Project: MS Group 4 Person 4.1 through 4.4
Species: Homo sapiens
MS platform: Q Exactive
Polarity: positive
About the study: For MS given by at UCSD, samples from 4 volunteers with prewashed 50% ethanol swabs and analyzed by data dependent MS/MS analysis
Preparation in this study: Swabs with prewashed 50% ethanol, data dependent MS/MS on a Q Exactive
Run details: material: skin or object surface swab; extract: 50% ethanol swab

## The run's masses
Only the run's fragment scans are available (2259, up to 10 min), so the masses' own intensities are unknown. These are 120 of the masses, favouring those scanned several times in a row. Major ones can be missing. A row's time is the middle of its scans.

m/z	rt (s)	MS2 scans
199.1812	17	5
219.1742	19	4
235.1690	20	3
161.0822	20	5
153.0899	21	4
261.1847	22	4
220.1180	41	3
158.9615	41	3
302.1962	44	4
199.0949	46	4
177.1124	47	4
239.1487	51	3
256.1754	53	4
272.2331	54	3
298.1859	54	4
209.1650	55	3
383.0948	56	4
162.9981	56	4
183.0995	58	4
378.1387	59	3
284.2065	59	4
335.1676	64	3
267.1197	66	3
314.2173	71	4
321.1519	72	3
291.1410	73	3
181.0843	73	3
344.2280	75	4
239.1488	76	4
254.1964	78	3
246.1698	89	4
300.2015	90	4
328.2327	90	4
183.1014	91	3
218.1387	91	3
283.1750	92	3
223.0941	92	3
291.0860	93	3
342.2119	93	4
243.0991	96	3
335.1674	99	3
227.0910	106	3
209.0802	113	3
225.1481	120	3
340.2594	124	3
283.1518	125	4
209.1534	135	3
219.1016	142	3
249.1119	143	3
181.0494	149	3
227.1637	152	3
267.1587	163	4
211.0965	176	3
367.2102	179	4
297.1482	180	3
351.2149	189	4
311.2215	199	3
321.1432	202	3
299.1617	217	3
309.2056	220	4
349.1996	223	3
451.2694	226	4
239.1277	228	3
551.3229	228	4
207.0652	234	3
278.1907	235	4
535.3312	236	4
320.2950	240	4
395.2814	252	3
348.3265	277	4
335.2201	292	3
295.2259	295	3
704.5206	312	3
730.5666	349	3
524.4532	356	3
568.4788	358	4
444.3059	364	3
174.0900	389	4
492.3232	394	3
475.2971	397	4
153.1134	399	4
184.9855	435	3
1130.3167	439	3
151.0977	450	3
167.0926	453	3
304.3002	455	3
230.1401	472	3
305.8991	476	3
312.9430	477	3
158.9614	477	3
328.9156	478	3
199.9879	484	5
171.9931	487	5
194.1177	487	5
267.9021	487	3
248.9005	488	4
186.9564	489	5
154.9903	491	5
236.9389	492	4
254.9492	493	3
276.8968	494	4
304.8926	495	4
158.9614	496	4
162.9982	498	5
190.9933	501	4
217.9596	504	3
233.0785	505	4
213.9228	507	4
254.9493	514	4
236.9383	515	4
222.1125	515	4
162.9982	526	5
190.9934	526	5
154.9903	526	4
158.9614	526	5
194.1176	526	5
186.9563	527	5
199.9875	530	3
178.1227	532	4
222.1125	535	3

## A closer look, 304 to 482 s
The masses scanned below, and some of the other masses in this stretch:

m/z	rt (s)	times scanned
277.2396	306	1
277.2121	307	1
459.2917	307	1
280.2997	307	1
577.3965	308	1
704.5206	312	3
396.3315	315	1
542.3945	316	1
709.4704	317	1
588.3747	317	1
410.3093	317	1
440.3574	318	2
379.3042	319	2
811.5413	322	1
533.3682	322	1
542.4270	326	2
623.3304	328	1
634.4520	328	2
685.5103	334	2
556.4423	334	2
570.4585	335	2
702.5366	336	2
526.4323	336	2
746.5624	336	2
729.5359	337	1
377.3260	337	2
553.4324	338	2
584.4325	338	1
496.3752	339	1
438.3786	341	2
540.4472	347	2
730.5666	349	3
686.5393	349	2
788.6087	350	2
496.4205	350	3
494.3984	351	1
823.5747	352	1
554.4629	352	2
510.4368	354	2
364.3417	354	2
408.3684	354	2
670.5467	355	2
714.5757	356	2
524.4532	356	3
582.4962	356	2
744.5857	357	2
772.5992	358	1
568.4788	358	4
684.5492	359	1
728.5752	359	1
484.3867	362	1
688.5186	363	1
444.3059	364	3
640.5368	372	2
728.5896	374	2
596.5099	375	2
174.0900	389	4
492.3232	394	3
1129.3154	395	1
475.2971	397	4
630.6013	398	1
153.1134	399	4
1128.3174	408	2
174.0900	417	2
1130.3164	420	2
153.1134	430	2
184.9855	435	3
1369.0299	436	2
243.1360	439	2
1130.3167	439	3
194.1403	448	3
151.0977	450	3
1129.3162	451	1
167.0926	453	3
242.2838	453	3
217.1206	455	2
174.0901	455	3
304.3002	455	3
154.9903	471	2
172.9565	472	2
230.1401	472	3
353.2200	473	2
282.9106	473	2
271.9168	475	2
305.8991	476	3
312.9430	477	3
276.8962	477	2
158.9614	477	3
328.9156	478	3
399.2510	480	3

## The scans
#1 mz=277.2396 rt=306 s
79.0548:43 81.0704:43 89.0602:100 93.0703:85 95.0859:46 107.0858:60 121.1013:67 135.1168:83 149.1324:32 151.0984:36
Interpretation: Small ions: 89.0602 C4H9O2+. Commonly read as 89.0602 (polyethylene glycol unit), though other structures fit.

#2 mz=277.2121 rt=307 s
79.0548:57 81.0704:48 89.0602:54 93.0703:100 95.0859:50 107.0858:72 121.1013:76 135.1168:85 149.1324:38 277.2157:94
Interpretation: Best ion formula, uncertain: C16H30NaO2+. Another ion of the same compound would help confirm this.
Peak formulas, by exact mass: 79.0548 C6H7+; 81.0704 C6H9+; 93.0703 C7H9+; 95.0859 C7H11+; 107.0858 C8H11+; 121.1013 C9H13+; 135.1168 C10H15+; 149.1324 C11H17+; 277.2157 precursor

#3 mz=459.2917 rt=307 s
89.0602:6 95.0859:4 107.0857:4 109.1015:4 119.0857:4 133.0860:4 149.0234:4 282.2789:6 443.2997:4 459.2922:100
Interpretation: Small ions: 119.0857 C9H11+, 109.1015 C8H13+, 107.0857 C8H11+, 95.0859 C7H11+, 89.0602 C4H9O2+. Commonly read as 89.0602 (polyethylene glycol unit), though other structures fit.

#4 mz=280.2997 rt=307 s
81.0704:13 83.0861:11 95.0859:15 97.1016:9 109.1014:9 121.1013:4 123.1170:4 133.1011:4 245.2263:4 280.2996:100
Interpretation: C19H38N+; most likely C19H37N as [M+H]+. No structure assigned.
Peak formulas, by exact mass: 81.0704 C6H9+; 83.0861 C6H11+; 95.0859 C7H11+; 97.1016 C7H13+; 109.1014 C8H13+; 121.1013 C9H13+; 123.1170 C9H15+; 280.2996 precursor

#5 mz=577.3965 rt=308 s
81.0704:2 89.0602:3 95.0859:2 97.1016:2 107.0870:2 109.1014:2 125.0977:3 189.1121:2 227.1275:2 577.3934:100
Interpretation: Small ions: 109.1014 C8H13+, 97.1016 C7H13+, 95.0859 C7H11+, 89.0602 C4H9O2+, 81.0704 C6H9+. Commonly read as 89.0602 (polyethylene glycol unit), though other structures fit.

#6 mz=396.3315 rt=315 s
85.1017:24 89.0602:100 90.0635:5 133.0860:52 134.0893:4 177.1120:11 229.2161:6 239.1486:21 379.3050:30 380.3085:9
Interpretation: Tentatively 2-[2-[2-[2-(2-decoxyethoxy)ethoxy]ethoxy]ethoxy]ethanol, CCCCCCCCCCOCCOCCOCCOCCOCCO or a related isomer (C20H42O6, [M+NH4]+).
Peak formulas, by exact mass: 85.1017 C6H13+; 89.0602 C4H9O2+; 177.1120 C8H17O4+; 239.1486 C10H23O6+; 379.3050 C20H43O6+ (loss of NH3)

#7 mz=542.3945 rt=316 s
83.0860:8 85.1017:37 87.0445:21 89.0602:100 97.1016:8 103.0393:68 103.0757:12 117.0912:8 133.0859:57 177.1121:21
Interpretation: Small ions: 117.0912 C6H13O2+, 103.0757 C5H11O2+, 103.0393 C4H7O3+, 97.1016 C7H13+, 89.0602 C4H9O2+, 87.0445 C4H7O2+, 85.1017 C6H13+, 83.0860 C6H11+. Commonly read as 89.0602 (polyethylene glycol unit), though other structures fit.

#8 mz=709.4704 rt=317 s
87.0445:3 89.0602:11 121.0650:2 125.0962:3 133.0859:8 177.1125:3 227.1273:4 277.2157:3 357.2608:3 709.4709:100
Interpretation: C34H70NaO13+; most likely C34H70O13 as [M+Na]+. No structure assigned. Another ion of the same compound would help confirm this.
Peak formulas, by exact mass: 87.0445 C4H7O2+; 89.0602 C4H9O2+; 121.0650 C8H9O+; 125.0962 C8H13O+; 177.1125 C8H17O4+; 227.1273 C12H19O4+; 277.2157 C18H29O2+; 357.2608 C18H38NaO5+; 709.4709 precursor

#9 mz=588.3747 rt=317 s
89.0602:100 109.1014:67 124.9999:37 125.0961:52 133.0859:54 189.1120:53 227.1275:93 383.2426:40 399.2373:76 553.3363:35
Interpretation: Best ion formula, uncertain: C30H54NO10+.
Peak formulas, by exact mass: 89.0602 C4H9O2+; 109.1014 C8H13+; 125.0961 C8H13O+; 189.1120 C9H17O4+; 227.1275 C12H19O4+; 383.2426 C21H35O6+; 399.2373 C21H35O7+; 553.3363 C30H49O9+ (loss of H2O + NH3)

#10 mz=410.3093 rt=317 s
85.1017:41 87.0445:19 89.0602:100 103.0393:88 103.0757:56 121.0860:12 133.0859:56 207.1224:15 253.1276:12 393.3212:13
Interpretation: Small ions: 121.0860 C5H13O3+, 103.0757 C5H11O2+, 103.0393 C4H7O3+, 89.0602 C4H9O2+, 87.0445 C4H7O2+, 85.1017 C6H13+. Commonly read as 89.0602 (polyethylene glycol unit), though other structures fit. Tentative formulas, best first: C20H44NO7+ 0.33.

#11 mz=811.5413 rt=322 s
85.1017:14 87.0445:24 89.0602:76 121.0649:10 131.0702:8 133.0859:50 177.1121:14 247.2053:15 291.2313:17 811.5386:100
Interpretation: Best ion formula, uncertain: C39H80NaO15+. Another ion of the same compound would help confirm this.
Peak formulas, by exact mass: 85.1017 C6H13+; 87.0445 C4H7O2+; 89.0602 C4H9O2+; 121.0649 C8H9O+; 131.0702 C6H11O3+; 177.1121 C8H17O4+; 247.2053 C17H27O+; 291.2313 C19H31O2+; 811.5386 precursor

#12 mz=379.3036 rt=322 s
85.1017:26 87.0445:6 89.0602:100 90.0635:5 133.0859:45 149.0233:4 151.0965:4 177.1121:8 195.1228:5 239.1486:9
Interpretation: Elutes with scan 6, and together they fit one molecule, C20H42O6, as [M+NH4]+ there and [M+H]+ here. Tentatively 2-[2-[2-[2-(2-decoxyethoxy)ethoxy]ethoxy]ethoxy]ethanol, CCCCCCCCCCOCCOCCOCCOCCOCCO or a related isomer (C20H42O6, [M+H]+).
Peak formulas, by exact mass: 85.1017 C6H13+; 87.0445 C4H7O2+; 89.0602 C4H9O2+; 177.1121 C8H17O4+; 195.1228 C8H19O5+; 239.1486 C10H23O6+

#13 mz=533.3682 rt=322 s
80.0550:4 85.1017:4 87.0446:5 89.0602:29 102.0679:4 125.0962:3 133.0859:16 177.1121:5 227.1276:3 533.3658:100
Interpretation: Tentative formulas, best first: C28H53O9+ 0.88. Top candidate: [M+H]+ of C28H52O9. Under C28H53O9+: assigned ions: 227.1276 C12H19O4+, 177.1121 C8H17O4+, 125.0962 C8H13O+, 89.0602 C4H9O2+, 87.0446 C4H7O2+, 85.1017 C6H13+.

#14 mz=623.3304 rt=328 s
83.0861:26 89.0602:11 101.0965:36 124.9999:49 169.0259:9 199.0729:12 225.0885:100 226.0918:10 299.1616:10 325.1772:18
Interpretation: Small ions: 101.0965 C6H13O+, 89.0602 C4H9O2+, 83.0861 C6H11+. Tentative formulas, best first: C33H48N2NaO8+ 0.08.

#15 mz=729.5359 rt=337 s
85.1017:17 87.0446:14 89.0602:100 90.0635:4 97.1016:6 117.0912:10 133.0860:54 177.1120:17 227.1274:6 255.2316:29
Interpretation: Best ion formula, uncertain: C37H77O13+. Another ion of the same compound would help confirm this.
Peak formulas, by exact mass: 85.1017 C6H13+; 87.0446 C4H7O2+; 89.0602 C4H9O2+; 97.1016 C7H13+; 117.0912 C6H13O2+; 177.1120 C8H17O4+; 227.1274 C12H19O4+; 255.2316 C16H31O2+

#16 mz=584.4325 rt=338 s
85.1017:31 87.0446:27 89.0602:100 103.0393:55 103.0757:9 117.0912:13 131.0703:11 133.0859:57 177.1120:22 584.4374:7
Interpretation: Tentatively CCCCCCCCCCCCCOCCOCCOCCOCCOCCOCCOCCOCC(=O)O or a related isomer (C29H58O10, [M+NH4]+). Likely class: Carboxylic acids and derivatives.
Candidates for C29H58O10 [M+NH4]+, with the chance of each: CCCCCCCCCCCCCOCCOCCOCCOCCOCCOCCOCCOCC(=O)O: 41%; other: 59%
Peak formulas, by exact mass: 85.1017 C6H13+; 87.0446 C4H7O2+; 89.0602 C4H9O2+; 103.0393 C4H7O3+; 103.0757 C5H11O2+; 117.0912 C6H13O2+; 131.0703 C6H11O3+; 177.1120 C8H17O4+; 584.4374 precursor

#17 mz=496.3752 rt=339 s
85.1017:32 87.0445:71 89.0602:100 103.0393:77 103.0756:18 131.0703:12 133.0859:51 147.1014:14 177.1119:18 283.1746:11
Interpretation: Small ions: 131.0703 C6H11O3+, 103.0756 C5H11O2+, 103.0393 C4H7O3+, 89.0602 C4H9O2+, 87.0445 C4H7O2+, 85.1017 C6H13+. Commonly read as 89.0602 (polyethylene glycol unit), though other structures fit. Tentative formulas, best first: C25H55NO6P+ 0.32.

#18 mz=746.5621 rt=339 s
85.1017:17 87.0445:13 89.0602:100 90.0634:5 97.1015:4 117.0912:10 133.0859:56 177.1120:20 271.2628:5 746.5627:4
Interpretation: Tentatively CCCCCCCCCCCCCOCCOCCOCCOCCOCCOCCOCCOCCOCCOCCOCCOCCO or a related isomer (C37H76O13, [M+NH4]+).
Candidates for C37H76O13 [M+NH4]+, with the chance of each: CCCCCCCCCCCCCOCCOCCOCCOCCOCCOCCOCCOCCOCCOCCOCCOCCO: 37%; CC(C)CCCCCCCCCCOCCOCCOCCOCCOCCOCCOCCOCCOCCOCCOCCOCCO: 4%; other: 59%
Peak formulas, by exact mass: 85.1017 C6H13+; 87.0445 C4H7O2+; 89.0602 C4H9O2+; 97.1015 C7H13+; 117.0912 C6H13O2+; 177.1120 C8H17O4+; 271.2628 C17H35O2+; 746.5627 precursor

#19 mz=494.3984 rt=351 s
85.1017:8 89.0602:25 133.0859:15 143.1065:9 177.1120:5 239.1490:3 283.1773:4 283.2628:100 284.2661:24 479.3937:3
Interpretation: Small ions: 89.0602 C4H9O2+, 85.1017 C6H13+. Commonly read as 89.0602 (polyethylene glycol unit), though other structures fit.

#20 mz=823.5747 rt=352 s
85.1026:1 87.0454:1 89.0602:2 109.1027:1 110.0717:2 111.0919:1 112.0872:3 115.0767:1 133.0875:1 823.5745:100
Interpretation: Best ion formula, uncertain: C41H84NaO14+. Another ion of the same compound would help confirm this.

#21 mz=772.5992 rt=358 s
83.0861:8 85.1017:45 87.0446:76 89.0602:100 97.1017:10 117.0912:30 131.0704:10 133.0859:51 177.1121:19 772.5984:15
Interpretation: Small ions: 131.0704 C6H11O3+, 117.0912 C6H13O2+, 97.1017 C7H13+, 89.0602 C4H9O2+, 87.0446 C4H7O2+, 85.1017 C6H13+, 83.0861 C6H11+. Commonly read as 89.0602 (polyethylene glycol unit), though other structures fit.

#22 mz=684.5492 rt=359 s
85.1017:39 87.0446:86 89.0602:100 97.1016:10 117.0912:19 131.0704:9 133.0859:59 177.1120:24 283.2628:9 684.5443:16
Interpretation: Small ions: 131.0704 C6H11O3+, 117.0912 C6H13O2+, 97.1016 C7H13+, 89.0602 C4H9O2+, 87.0446 C4H7O2+, 85.1017 C6H13+. Commonly read as 89.0602 (polyethylene glycol unit), though other structures fit.

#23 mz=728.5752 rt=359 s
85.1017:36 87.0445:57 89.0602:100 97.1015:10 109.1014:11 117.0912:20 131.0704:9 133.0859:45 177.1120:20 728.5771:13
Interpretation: Small ions: 131.0704 C6H11O3+, 117.0912 C6H13O2+, 109.1014 C8H13+, 97.1015 C7H13+, 89.0602 C4H9O2+, 87.0445 C4H7O2+, 85.1017 C6H13+. Commonly read as 89.0602 (polyethylene glycol unit), though other structures fit.

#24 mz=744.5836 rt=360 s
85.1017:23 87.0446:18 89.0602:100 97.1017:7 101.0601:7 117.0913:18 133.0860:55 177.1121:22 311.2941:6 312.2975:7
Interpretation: Tentatively CCCCCCCCCCCCCCCCOCCOCCOCCOCCOCCOCCOCCOCCOCCOCCOCCO or a related isomer (C38H78O12, [M+NH4]+).
Peak formulas, by exact mass: 85.1017 C6H13+; 87.0446 C4H7O2+; 89.0602 C4H9O2+; 97.1017 C7H13+; 101.0601 C5H9O2+; 117.0913 C6H13O2+; 177.1121 C8H17O4+; 311.2941 C20H39O2+

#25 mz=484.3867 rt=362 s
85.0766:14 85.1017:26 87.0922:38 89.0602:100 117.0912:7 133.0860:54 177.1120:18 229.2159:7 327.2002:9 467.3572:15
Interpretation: Tentatively CCCCCCCCCCOCCOCCOCCOCCOCCOCCOCCO or a related isomer (C24H50O8, [M+NH4]+).
Candidates for C24H50O8 [M+NH4]+, with the chance of each: CCCCCCCCCCOCCOCCOCCOCCOCCOCCOCCO: 30%; other: 70%
Peak formulas, by exact mass: 85.1017 C6H13+; 89.0602 C4H9O2+; 117.0912 C6H13O2+; 177.1120 C8H17O4+; 229.2159 C14H29O2+; 327.2002 C14H31O8+; 467.3572 C24H51O8+ (loss of NH3)

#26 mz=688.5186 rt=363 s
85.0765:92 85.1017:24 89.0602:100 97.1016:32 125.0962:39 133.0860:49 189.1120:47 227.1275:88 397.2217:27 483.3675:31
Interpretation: Small ions: 125.0962 C8H13O+, 97.1016 C7H13+, 89.0602 C4H9O2+, 85.1017 C6H13+, 85.0765 C4H9N2+. Commonly read as 89.0602 (polyethylene glycol unit), though other structures fit.

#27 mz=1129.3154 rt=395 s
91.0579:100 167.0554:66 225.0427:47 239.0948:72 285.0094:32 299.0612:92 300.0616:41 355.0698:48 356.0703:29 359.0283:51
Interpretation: Likely siloxane background ion.

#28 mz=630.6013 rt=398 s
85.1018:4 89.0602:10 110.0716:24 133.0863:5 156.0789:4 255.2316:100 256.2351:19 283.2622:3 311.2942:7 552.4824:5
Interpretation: Tentative formulas, best first: C38H80NO5+ 0.67. Top candidate: [M+NH4]+ of C38H76O5. Under C38H80NO5+: assigned ions: 311.2942 C20H39O2+, 255.2316 C16H31O2+.

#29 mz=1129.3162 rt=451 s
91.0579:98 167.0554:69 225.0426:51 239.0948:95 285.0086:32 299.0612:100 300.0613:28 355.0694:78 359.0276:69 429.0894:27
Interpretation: Likely siloxane background ion.

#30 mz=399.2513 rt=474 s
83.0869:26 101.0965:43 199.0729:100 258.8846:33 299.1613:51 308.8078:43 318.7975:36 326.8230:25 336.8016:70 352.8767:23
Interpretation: Tentatively Tri(butoxyethyl)phosphate, CCCCOCCOP(=O)(OCCOCCCC)OCCOCCCC (C18H39O7P, [M+H]+). Much of the strong signal is not assigned to this ion.

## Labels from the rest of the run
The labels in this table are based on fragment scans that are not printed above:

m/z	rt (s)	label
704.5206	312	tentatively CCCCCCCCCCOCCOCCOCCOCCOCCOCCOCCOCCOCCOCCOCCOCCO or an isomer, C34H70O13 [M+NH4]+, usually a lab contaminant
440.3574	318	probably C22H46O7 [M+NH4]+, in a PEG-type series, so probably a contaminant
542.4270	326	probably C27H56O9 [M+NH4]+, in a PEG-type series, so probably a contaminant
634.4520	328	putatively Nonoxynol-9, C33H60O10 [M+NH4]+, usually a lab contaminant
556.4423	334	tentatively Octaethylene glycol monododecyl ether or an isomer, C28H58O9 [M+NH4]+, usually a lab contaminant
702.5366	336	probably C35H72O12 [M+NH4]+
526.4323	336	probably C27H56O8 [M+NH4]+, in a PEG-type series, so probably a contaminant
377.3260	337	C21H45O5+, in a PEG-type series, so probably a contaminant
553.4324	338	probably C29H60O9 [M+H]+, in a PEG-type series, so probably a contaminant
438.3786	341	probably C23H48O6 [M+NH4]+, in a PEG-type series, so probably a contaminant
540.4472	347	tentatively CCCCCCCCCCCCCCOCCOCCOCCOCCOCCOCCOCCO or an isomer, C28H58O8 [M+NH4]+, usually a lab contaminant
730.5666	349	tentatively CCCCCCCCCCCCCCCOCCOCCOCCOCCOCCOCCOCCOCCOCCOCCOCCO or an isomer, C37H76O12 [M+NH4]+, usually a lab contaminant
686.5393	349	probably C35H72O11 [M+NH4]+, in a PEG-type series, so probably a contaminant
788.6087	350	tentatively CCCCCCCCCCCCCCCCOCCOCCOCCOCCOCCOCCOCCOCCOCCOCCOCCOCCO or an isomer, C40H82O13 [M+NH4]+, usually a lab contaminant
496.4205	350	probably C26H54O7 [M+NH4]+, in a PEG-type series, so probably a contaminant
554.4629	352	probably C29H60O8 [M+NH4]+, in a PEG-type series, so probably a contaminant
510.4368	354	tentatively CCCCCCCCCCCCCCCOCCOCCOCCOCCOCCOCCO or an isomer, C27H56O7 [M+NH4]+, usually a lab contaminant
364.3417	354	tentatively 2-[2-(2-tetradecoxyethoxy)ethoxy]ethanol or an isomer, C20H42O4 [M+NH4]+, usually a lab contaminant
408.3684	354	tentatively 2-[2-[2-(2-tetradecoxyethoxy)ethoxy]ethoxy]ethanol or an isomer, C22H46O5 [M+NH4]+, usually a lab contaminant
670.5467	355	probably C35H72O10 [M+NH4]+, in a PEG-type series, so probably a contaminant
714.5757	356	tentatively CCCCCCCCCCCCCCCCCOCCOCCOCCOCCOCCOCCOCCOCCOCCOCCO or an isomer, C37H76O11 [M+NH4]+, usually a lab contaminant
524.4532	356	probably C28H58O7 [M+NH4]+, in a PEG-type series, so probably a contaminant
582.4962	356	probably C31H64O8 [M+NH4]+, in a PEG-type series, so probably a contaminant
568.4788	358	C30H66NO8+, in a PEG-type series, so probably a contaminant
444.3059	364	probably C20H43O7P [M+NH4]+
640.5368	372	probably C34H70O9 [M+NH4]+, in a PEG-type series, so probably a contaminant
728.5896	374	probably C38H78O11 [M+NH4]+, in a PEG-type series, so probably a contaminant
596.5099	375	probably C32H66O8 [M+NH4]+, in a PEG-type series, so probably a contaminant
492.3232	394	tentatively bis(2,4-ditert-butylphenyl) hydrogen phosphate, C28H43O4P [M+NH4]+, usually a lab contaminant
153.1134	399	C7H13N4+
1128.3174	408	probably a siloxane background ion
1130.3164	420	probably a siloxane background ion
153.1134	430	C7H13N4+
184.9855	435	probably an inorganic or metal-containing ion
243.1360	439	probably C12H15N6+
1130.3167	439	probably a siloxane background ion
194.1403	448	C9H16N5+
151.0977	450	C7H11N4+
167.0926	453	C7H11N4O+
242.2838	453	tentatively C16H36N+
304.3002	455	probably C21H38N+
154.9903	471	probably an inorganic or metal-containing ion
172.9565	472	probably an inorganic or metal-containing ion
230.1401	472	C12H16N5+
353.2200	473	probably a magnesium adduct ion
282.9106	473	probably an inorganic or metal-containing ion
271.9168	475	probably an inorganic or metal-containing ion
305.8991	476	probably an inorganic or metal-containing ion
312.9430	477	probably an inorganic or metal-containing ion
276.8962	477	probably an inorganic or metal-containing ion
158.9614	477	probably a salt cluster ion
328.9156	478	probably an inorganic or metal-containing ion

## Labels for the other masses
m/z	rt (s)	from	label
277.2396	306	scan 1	unknown
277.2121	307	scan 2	tentatively C16H30NaO2+
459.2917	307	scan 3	unknown
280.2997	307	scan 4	probably C19H37N [M+H]+
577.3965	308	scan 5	unknown
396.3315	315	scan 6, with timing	probably [M+NH4]+ of the molecule that gives 379.3042 (C20H42O6), usually a lab contaminant
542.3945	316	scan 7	unknown
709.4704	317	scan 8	probably C34H70O13 [M+Na]+
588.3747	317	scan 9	tentatively C30H54NO10+
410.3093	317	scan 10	unknown
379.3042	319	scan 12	tentatively 2-[2-[2-[2-(2-decoxyethoxy)ethoxy]ethoxy]ethoxy]ethanol or an isomer, C20H42O6 [M+H]+, usually a lab contaminant
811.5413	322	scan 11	tentatively C39H80NaO15+
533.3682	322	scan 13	unknown
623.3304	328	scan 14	unknown
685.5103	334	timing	probably [M+H]+ of the molecule that gives 702.5366 (C35H72O12)
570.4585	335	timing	probably [M+NH4]+ of the molecule that gives 553.4324 (C29H60O9), in a PEG-type series, so probably a contaminant
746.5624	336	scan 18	tentatively CCCCCCCCCCCCCOCCOCCOCCOCCOCCOCCOCCOCCOCCOCCOCCOCCO or an isomer, C37H76O13 [M+NH4]+, usually a lab contaminant
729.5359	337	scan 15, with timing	probably [M+H]+ of the molecule that gives 746.5624 (C37H76O13), usually a lab contaminant
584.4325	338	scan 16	tentatively CCCCCCCCCCCCCOCCOCCOCCOCCOCCOCCOCCOCC(=O)O or an isomer, C29H58O10 [M+NH4]+, usually a lab contaminant
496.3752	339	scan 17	unknown
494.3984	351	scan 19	unknown
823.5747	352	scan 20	tentatively C41H84NaO14+
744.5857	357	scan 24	tentatively CCCCCCCCCCCCCCCCOCCOCCOCCOCCOCCOCCOCCOCCOCCOCCOCCO or an isomer, C38H78O12 [M+NH4]+, usually a lab contaminant
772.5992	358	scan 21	unknown
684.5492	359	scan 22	unknown
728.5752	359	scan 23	unknown
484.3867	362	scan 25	tentatively CCCCCCCCCCOCCOCCOCCOCCOCCOCCOCCO or an isomer, C24H50O8 [M+NH4]+, usually a lab contaminant
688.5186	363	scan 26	unknown
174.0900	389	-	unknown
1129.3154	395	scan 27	probably a siloxane background ion
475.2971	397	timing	probably [M+H]+ of the molecule that gives 492.3232 (C28H43O4P), usually a lab contaminant
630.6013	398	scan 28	unknown
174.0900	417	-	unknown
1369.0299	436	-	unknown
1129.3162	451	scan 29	probably a siloxane background ion
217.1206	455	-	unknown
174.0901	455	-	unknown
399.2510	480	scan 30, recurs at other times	tentatively Tri(butoxyethyl)phosphate, C18H39O7P [M+H]+ (the spectrum may be mixed), usually a lab contaminant (perhaps background, or a peak's tail)

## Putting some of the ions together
- At 319 s, 2 masses probably come from one molecule, tentatively 2-[2-[2-[2-(2-decoxyethoxy)ethoxy]ethoxy]ethoxy]ethanol or an isomer (C20H42O6), usually a lab contaminant: 379.3042 [M+H]+ and 396.3315 [M+NH4]+.
- At 336 s, 2 masses probably come from one molecule, C35H72O12: 702.5366 [M+NH4]+ and 685.5103 [M+H]+.
- At 336 s, 2 masses probably come from one molecule, tentatively CCCCCCCCCCCCCOCCOCCOCCOCCOCCOCCOCCOCCOCCOCCOCCOCCO or an isomer (C37H76O13), usually a lab contaminant: 746.5624 [M+NH4]+ and 729.5359 [M+H]+.
- At 338 s, 2 masses probably come from one molecule, C29H60O9, in a PEG-type series, so probably a contaminant: 553.4324 [M+H]+ and 570.4585 [M+NH4]+.
- At 394 s, 2 masses probably come from one molecule, tentatively bis(2,4-ditert-butylphenyl) hydrogen phosphate (C28H43O4P), usually a lab contaminant: 492.3232 [M+NH4]+ and 475.2971 [M+H]+.